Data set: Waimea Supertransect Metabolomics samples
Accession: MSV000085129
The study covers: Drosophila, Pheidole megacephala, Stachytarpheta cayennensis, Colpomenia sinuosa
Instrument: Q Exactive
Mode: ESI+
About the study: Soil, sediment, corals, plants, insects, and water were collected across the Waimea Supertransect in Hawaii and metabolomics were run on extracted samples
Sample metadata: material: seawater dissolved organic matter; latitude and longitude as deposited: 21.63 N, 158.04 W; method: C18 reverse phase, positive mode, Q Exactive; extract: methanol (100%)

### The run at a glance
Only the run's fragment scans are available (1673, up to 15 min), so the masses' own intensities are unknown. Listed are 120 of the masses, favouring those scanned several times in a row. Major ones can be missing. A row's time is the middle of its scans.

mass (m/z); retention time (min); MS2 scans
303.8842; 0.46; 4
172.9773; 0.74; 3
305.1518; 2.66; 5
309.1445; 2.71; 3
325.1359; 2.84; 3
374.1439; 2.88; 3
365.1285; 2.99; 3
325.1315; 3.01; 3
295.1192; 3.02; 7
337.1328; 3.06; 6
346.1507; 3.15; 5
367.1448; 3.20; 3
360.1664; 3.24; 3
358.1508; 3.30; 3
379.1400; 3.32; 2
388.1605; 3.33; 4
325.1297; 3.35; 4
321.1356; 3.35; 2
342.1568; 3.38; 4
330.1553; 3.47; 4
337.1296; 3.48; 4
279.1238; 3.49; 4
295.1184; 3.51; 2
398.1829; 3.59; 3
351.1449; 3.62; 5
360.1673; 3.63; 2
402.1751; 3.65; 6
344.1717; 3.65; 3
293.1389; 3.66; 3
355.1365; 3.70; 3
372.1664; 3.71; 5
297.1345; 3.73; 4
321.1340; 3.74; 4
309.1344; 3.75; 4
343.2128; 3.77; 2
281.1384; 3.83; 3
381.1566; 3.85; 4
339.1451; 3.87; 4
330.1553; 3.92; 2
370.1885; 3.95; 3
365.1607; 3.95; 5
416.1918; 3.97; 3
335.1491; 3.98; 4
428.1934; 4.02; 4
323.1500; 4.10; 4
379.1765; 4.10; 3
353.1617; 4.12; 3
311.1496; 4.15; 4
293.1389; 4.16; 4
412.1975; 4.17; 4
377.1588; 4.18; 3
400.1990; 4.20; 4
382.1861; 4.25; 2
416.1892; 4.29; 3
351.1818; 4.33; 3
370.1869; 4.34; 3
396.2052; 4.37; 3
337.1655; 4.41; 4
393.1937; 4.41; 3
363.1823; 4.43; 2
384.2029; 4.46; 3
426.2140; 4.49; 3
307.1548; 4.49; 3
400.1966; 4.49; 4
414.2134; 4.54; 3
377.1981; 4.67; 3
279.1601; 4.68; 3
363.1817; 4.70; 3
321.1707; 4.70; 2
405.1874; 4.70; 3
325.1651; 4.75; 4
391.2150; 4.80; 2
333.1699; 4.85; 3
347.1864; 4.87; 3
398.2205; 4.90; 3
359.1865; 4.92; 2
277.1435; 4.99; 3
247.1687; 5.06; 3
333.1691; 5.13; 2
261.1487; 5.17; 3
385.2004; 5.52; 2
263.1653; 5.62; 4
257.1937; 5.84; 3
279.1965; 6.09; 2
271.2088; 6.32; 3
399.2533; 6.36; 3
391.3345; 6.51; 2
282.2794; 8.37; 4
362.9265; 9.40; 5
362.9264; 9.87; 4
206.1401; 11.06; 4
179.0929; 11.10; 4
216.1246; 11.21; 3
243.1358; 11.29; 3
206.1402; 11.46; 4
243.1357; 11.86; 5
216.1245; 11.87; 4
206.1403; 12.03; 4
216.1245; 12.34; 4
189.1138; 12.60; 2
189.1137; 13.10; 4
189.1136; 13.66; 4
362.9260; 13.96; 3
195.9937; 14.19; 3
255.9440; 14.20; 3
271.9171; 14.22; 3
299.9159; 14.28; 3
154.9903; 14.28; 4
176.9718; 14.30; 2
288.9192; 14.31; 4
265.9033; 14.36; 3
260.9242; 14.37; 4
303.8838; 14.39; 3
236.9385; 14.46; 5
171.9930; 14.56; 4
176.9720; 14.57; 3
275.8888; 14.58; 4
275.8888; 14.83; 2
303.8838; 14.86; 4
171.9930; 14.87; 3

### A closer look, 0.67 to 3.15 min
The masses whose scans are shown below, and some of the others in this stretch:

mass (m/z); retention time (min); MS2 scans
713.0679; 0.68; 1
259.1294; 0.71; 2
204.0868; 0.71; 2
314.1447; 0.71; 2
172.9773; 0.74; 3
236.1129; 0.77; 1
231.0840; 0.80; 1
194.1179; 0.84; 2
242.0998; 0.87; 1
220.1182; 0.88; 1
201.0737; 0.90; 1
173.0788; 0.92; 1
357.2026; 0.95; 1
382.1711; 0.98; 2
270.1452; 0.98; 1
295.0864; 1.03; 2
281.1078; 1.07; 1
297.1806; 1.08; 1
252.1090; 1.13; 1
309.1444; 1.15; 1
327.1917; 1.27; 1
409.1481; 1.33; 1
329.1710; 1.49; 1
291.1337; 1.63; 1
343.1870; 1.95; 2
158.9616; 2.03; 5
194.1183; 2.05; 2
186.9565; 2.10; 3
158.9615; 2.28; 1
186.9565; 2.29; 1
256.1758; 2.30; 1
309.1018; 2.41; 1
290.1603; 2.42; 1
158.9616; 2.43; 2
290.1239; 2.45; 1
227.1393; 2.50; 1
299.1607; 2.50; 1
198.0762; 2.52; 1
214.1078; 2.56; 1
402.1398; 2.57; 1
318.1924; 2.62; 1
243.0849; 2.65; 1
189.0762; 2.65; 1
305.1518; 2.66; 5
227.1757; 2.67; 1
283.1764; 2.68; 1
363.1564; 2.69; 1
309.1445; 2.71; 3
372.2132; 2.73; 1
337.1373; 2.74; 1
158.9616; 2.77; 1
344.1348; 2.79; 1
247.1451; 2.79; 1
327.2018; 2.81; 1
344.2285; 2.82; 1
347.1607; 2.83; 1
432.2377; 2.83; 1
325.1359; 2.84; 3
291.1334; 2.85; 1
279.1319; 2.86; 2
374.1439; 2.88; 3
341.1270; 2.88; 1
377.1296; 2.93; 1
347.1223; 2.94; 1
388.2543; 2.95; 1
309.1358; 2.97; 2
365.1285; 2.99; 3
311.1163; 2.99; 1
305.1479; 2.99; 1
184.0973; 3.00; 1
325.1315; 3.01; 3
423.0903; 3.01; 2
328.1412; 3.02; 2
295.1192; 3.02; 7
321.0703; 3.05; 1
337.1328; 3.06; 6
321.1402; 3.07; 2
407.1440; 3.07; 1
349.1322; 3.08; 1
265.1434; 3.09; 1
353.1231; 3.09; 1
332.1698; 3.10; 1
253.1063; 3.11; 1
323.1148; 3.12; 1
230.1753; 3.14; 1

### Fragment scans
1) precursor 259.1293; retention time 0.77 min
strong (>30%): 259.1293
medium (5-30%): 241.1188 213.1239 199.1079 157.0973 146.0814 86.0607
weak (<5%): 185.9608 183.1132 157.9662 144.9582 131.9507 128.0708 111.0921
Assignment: C11H19N2O5+; most likely C11H18N2O5 as [M+H]+. No structure assigned. Confidence 0.92. Likely class: Carboxylic acids and derivatives.
Fragment ions:
- 259.1293 precursor
- 241.1188 C11H17N2O4+ loss of H2O
- 213.1239 C10H17N2O3+ loss of CH2O2
- 199.1079 C9H15N2O3+ loss of C2H4O2
- 183.1132 C9H15N2O2+ loss of C2H4O3
- 157.0973 C7H13N2O2+
- 146.0814 C6H12NO3+
- 128.0708 C6H10NO2+
- 111.0921 C6H11N2+
- 86.0607 C4H8NO+

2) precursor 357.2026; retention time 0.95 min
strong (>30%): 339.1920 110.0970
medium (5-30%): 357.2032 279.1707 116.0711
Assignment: Ion C17H29N2O6+; neutral C17H28N2O6, RDBE 5; structure open.
Fragment ions:
- 357.2032 precursor
- 339.1920 C17H27N2O5+ loss of H2O
- 279.1707 C15H23N2O3+ loss of C2H6O3
- 116.0711 C5H10NO2+
- 110.0970 C7H12N+

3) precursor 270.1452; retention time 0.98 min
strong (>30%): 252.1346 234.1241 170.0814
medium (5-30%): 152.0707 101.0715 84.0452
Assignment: Best formula C12H19N3O4 as [M+H]+; not identified further.
Fragment ions:
- 252.1346 C12H18N3O3+ loss of H2O
- 234.1241 C12H16N3O2+ loss of 2 H2O
- 170.0814 C8H12NO3+
- 152.0707 C8H10NO2+
- 101.0715 C4H9N2O+
- 84.0452 C4H6NO+

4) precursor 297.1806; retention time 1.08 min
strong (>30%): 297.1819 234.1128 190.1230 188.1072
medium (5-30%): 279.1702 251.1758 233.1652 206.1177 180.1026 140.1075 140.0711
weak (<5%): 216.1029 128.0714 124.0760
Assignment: Composition C15H25N2O4+; not identified further. Confidence 0.99.
Fragment ions:
- 297.1819 precursor
- 251.1758 C14H23N2O2+ loss of CH2O2
- 234.1128 C13H16NO3+
- 233.1652 C14H21N2O+ loss of CH2O2 + H2O
- 216.1029 C13H14NO2+
- 206.1177 C12H16NO2+ loss of C3H9NO2
- 190.1230 C12H16NO+
- 188.1072 C12H14NO+
- 180.1026 C10H14NO2+
- 140.1075 C8H14NO+
- 140.0711 C7H10NO2+
- 128.0714 C6H10NO2+
- 124.0760 C7H10NO+

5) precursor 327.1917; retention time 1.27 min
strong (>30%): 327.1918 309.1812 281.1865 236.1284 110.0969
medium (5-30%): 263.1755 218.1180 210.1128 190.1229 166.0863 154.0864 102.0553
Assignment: C16H27N2O5+; most likely C16H26N2O5 as [M+H]+. No structure assigned. Confidence 0.87.
Fragment ions:
- 327.1918 precursor
- 309.1812 C16H25N2O4+ loss of H2O
- 281.1865 C15H25N2O3+ loss of CH2O2
- 263.1755 C15H23N2O2+ loss of CH2O2 + H2O
- 236.1284 C13H18NO3+ loss of C3H9NO2
- 218.1180 C13H16NO2+
- 210.1128 C11H16NO3+
- 190.1229 C12H16NO+
- 166.0863 C9H12NO2+
- 154.0864 C8H12NO2+
- 110.0969 C7H12N+
- 102.0553 C4H8NO2+

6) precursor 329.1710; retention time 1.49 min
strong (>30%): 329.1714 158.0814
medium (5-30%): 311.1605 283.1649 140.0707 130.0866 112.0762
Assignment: C15H25N2O6+; most likely C15H24N2O6 as [M+H]+. No structure assigned. Confidence 0.95.
Fragment ions:
- 329.1714 precursor
- 311.1605 C15H23N2O5+ loss of H2O
- 158.0814 C7H12NO3+
- 140.0707 C7H10NO2+
- 130.0866 C6H12NO2+
- 112.0762 C6H10NO+

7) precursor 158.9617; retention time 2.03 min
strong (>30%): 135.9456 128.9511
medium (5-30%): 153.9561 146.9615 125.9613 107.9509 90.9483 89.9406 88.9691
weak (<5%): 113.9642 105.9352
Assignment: Likely salt cluster ion. Confidence 0.80.

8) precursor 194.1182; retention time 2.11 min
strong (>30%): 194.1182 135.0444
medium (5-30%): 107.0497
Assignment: Ion formula probably C11H16NO2+. Confidence 0.79.
Fragment ions:
- 194.1182 precursor
- 135.0444 C8H7O2+ loss of C3H9N
- 107.0497 C7H7O+ loss of C4H9NO

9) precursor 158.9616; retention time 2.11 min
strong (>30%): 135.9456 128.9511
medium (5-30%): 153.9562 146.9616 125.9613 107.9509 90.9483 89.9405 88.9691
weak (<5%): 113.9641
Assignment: Likely salt cluster ion. Confidence 0.80.

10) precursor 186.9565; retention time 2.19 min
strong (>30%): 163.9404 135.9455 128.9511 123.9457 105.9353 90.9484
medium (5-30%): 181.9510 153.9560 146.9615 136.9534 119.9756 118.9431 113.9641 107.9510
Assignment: Likely inorganic or metal-containing ion. Confidence 0.80.

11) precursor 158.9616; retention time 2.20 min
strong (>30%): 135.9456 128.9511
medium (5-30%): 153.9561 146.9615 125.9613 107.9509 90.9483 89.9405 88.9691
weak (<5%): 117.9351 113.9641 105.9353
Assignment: Likely salt cluster ion. Confidence 0.80.

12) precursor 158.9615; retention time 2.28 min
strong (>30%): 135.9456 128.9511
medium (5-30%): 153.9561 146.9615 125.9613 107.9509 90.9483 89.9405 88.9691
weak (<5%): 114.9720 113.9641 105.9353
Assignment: Likely salt cluster ion. Confidence 0.80.

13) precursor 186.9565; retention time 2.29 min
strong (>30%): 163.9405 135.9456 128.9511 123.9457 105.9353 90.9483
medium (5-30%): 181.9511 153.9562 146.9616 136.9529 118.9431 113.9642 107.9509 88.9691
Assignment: Likely inorganic or metal-containing ion. Confidence 0.80.

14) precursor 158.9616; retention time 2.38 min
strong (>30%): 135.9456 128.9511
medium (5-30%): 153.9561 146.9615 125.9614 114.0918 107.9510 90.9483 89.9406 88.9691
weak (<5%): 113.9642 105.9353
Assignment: Likely salt cluster ion. Confidence 0.80.

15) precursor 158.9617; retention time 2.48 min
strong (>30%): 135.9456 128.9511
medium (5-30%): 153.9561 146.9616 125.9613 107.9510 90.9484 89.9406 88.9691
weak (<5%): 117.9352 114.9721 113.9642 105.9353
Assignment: Likely salt cluster ion. Confidence 0.80.

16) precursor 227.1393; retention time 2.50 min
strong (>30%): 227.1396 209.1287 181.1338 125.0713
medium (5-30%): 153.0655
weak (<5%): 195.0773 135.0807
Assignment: C11H19N2O3+; most likely C11H18N2O3 as [M+H]+. No structure assigned. Confidence 0.92.
Fragment ions:
- 227.1396 precursor
- 209.1287 C11H17N2O2+ loss of H2O
- 181.1338 C10H17N2O+ loss of CH2O2
- 135.0807 C9H11O+ loss of C2H8N2O2
- 125.0713 C6H9N2O+

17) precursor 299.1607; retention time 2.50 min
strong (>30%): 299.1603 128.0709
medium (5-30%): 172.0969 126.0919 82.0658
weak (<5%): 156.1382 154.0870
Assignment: Composition C14H23N2O5+; not identified further. Confidence 0.93.
Fragment ions:
- 299.1603 precursor
- 172.0969 C8H14NO3+
- 156.1382 C9H18NO+
- 154.0870 C8H12NO2+
- 128.0709 C6H10NO2+
- 126.0919 C7H12NO+
- 82.0658 C5H8N+

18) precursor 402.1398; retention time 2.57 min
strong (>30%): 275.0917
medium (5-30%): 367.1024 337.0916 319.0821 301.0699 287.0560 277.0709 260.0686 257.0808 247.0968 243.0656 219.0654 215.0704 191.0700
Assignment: C17H24NO10+; most likely C17H20O10 as [M+NH4]+. No structure assigned. Confidence 0.98.
Fragment ions:
- 367.1024 C17H19O9+ loss of H2O + NH3
- 319.0821 C16H15O7+
- 287.0560 C15H11O6+
- 277.0709 C14H13O6+
- 275.0917 C15H15O5+
- 260.0686 C14H12O5+•
- 247.0968 C14H15O4+
- 243.0656 C14H11O4+
- 219.0654 C12H11O4+
- 215.0704 C13H11O3+

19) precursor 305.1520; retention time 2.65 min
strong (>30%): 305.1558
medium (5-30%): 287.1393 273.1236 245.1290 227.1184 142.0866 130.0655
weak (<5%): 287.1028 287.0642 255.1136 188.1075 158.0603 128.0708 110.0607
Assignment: Small ions: 130.0655 C9H8N+, 110.0607 C6H8NO+. Often a marker: 130.0655 (indole methylene); isomers are possible.

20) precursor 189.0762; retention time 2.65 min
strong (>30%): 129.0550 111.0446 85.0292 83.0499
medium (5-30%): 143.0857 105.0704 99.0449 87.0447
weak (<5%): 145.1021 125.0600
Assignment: Composition C8H13O5+; not identified further. Confidence 1.00.
Fragment ions:
- 129.0550 C6H9O3+ loss of C2H4O2
- 125.0600 C7H9O2+ loss of CH2O2 + H2O
- 111.0446 C6H7O2+ loss of C2H6O3
- 99.0449 C5H7O2+ loss of C3H6O3
- 87.0447 C4H7O2+
- 85.0292 C4H5O2+
- 83.0499 C5H7O+

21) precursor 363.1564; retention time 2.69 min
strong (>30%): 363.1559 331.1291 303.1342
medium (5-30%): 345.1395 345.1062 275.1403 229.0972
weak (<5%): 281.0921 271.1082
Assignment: C18H23N2O6+; most likely C18H22N2O6 as [M+H]+. No structure assigned. Confidence 0.96.
Fragment ions:
- 363.1559 precursor
- 331.1291 C17H19N2O5+ loss of CH4O
- 303.1342 C16H19N2O4+ loss of C2H4O2
- 281.0921 C16H13N2O3+
- 275.1403 C15H19N2O3+ loss of C3H4O3
- 271.1082 C15H15N2O3+ loss of C3H8O3
- 229.0972 C13H13N2O2+

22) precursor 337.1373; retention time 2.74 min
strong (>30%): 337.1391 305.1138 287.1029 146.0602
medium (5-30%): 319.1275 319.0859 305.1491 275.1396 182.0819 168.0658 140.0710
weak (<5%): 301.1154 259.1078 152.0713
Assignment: C16H21N2O6+; most likely C16H20N2O6 as [M+H]+. No structure assigned. Confidence 0.78.
Fragment ions:
- 337.1391 precursor
- 305.1138 C15H17N2O5+ loss of CH4O
- 287.1029 C15H15N2O4+
- 275.1396 C15H19N2O3+ loss of CH2O3
- 259.1078 C14H15N2O3+ loss of C2H6O3
- 182.0819 C9H12NO3+
- 168.0658 C8H10NO3+
- 152.0713 C8H10NO2+
- 146.0602 C9H8NO+
- 140.0710 C7H10NO2+

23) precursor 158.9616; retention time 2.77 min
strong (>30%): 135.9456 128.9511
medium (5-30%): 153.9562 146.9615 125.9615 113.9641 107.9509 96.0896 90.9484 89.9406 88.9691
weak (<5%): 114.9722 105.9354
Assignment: Likely salt cluster ion. Confidence 0.80.

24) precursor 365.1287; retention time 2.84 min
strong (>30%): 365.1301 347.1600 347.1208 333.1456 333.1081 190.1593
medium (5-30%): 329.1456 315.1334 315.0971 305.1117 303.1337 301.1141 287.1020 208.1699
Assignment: Losses from the precursor: H2O to 347.1208, CH2O2 + H2O to 301.1141.

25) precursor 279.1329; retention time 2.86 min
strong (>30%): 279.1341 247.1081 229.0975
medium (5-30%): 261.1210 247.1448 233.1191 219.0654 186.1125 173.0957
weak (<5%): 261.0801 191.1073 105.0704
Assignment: Ion formula probably C14H19N2O4+. This scan alone may not settle the call. Confidence 0.72.
Fragment ions:
- 279.1341 precursor
- 247.1081 C13H15N2O3+ loss of CH4O
- 229.0975 C13H13N2O2+
- 219.0654 C12H11O4+ loss of C2H8N2
- 191.1073 C12H15O2+ loss of C2H4N2O2
- 186.1125 C9H16NO3+ loss of C5H3NO
- 105.0704 C8H9+

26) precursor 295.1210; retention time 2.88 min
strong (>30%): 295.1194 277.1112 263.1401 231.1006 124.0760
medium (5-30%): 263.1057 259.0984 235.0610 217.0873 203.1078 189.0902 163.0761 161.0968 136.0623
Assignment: Reads as calcium adduct ion (CaC12H24O4Na+). Confidence 0.55.

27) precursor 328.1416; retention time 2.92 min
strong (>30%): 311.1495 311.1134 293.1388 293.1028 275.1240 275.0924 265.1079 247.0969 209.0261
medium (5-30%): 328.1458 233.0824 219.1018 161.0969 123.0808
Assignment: No annotation.

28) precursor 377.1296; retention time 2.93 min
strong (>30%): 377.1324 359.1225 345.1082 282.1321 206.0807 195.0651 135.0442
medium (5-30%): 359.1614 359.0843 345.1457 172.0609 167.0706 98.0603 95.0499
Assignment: Small ions: 95.0499 C6H7O+.

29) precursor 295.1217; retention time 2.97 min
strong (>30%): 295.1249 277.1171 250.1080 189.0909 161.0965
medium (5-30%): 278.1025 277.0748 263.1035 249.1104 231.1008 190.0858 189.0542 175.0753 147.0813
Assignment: Not annotated.

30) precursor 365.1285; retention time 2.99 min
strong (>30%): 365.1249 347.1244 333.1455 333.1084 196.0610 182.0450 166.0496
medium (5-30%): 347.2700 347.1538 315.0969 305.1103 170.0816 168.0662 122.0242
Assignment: No annotation.

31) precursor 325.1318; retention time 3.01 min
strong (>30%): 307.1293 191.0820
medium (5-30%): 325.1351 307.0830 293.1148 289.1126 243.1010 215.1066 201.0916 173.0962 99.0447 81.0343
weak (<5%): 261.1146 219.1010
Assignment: Reads as calcium adduct ion (CaC10H26N4O3Cl+). Confidence 0.52.

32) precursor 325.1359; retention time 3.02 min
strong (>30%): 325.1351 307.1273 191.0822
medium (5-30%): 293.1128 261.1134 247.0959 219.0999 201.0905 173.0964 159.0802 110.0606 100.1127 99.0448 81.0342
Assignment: Reads as calcium adduct ion (CaC10H27N3O4S+). Confidence 0.59.

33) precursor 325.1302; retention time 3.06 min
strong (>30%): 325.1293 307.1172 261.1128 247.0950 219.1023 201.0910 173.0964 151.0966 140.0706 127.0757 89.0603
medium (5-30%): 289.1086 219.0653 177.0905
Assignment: Reads as calcium adduct ion (CaC13H26O5Na+). Confidence 0.60.

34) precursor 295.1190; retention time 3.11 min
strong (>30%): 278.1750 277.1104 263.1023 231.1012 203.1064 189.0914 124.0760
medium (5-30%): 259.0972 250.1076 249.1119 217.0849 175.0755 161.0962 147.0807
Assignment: Losses from the precursor: H2O to 277.1104.

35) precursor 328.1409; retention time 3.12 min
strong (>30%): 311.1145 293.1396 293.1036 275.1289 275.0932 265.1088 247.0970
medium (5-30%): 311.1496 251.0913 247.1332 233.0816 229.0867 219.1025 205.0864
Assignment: C15H22NO7+; most likely C15H18O7 as [M+NH4]+. No structure assigned. Confidence 0.96.
Fragment ions:
- 311.1145 C15H19O7+ loss of NH3
- 293.1036 C15H17O6+ loss of H2O + NH3
- 275.0932 C15H15O5+ loss of 2 H2O + NH3
- 265.1088 C14H17O5+ loss of CH5NO2
- 247.0970 C14H15O4+
- 233.0816 C13H13O4+
- 229.0867 C14H13O3+
- 219.1025 C13H15O3+
- 205.0864 C12H13O3+

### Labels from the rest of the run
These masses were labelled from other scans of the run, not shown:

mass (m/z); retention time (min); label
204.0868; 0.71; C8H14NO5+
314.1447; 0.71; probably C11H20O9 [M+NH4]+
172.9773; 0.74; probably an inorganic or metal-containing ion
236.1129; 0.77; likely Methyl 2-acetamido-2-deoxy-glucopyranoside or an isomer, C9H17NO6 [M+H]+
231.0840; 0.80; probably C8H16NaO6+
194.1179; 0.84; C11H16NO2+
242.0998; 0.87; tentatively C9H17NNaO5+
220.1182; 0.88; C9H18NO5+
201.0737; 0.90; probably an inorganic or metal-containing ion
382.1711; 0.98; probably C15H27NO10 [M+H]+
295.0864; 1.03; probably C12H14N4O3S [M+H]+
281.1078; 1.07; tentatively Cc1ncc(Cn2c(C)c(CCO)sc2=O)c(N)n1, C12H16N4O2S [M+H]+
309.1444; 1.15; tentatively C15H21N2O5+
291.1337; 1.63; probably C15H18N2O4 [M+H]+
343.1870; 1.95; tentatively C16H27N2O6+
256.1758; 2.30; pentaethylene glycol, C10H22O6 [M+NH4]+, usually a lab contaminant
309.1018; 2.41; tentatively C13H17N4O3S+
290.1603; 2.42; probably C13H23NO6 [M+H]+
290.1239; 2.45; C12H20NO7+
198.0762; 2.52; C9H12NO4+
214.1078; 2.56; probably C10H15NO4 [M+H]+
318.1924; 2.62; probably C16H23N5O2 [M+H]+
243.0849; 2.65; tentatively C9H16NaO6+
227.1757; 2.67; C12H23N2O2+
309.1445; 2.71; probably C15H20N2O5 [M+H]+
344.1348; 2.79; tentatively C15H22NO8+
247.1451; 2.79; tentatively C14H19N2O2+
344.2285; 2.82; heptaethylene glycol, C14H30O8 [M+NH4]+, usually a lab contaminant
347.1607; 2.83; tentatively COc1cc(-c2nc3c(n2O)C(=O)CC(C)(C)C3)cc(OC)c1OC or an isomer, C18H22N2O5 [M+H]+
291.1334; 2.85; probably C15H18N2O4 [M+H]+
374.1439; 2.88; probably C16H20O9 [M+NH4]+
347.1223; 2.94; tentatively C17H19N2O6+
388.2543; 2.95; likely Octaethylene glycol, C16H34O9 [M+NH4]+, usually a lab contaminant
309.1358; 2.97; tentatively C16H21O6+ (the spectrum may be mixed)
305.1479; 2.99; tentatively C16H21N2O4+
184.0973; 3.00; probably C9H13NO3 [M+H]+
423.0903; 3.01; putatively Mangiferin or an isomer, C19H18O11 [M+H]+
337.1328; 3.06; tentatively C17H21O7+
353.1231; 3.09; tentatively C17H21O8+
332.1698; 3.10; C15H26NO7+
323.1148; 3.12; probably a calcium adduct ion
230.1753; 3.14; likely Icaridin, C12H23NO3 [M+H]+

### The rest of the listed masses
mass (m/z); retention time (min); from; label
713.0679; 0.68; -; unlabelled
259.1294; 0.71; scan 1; probably C11H18N2O5 [M+H]+
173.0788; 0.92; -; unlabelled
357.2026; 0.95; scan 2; C17H29N2O6+
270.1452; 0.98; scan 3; probably C12H19N3O4 [M+H]+
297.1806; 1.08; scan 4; C15H25N2O4+
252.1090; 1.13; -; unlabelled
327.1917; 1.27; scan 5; probably C16H26N2O5 [M+H]+
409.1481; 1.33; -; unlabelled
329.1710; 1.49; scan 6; probably C15H24N2O6 [M+H]+
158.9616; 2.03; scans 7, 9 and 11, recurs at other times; probably a salt cluster ion (perhaps background, or a peak's tail)
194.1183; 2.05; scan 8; tentatively C11H16NO2+
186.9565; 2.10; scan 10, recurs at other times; probably an inorganic or metal-containing ion (perhaps background, or a peak's tail)
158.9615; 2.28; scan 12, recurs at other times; probably a salt cluster ion (perhaps background, or a peak's tail)
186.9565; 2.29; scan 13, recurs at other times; probably an inorganic or metal-containing ion (perhaps background, or a peak's tail)
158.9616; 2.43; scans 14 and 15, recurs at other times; probably a salt cluster ion (perhaps background, or a peak's tail)
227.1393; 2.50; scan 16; probably C11H18N2O3 [M+H]+
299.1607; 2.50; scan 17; C14H23N2O5+
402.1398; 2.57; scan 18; probably C17H20O10 [M+NH4]+
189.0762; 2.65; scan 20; C8H13O5+
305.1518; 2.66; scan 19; unlabelled
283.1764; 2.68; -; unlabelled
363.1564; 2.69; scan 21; probably C18H22N2O6 [M+H]+
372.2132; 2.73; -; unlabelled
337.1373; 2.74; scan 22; probably C16H20N2O6 [M+H]+
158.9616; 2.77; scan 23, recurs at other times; probably a salt cluster ion (perhaps background, or a peak's tail)
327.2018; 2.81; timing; probably [M+H]+ of the molecule that gives 344.2285 (heptaethylene glycol), usually a lab contaminant
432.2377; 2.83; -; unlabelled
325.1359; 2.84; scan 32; probably a calcium adduct ion
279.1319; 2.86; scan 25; tentatively C14H19N2O4+
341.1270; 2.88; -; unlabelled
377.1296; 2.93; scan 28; unlabelled
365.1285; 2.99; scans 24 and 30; unlabelled
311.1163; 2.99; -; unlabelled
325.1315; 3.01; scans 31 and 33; probably a calcium adduct ion
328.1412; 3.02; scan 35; probably C15H18O7 [M+NH4]+
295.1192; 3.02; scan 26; probably a calcium adduct ion
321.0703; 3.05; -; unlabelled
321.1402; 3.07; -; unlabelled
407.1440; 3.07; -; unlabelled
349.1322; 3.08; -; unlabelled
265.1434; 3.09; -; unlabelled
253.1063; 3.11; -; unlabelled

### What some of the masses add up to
- At 2.82 min, 2 masses probably come from one molecule, heptaethylene glycol (C14H30O8), usually a lab contaminant: 344.2285 [M+NH4]+ and 327.2018 [M+H]+.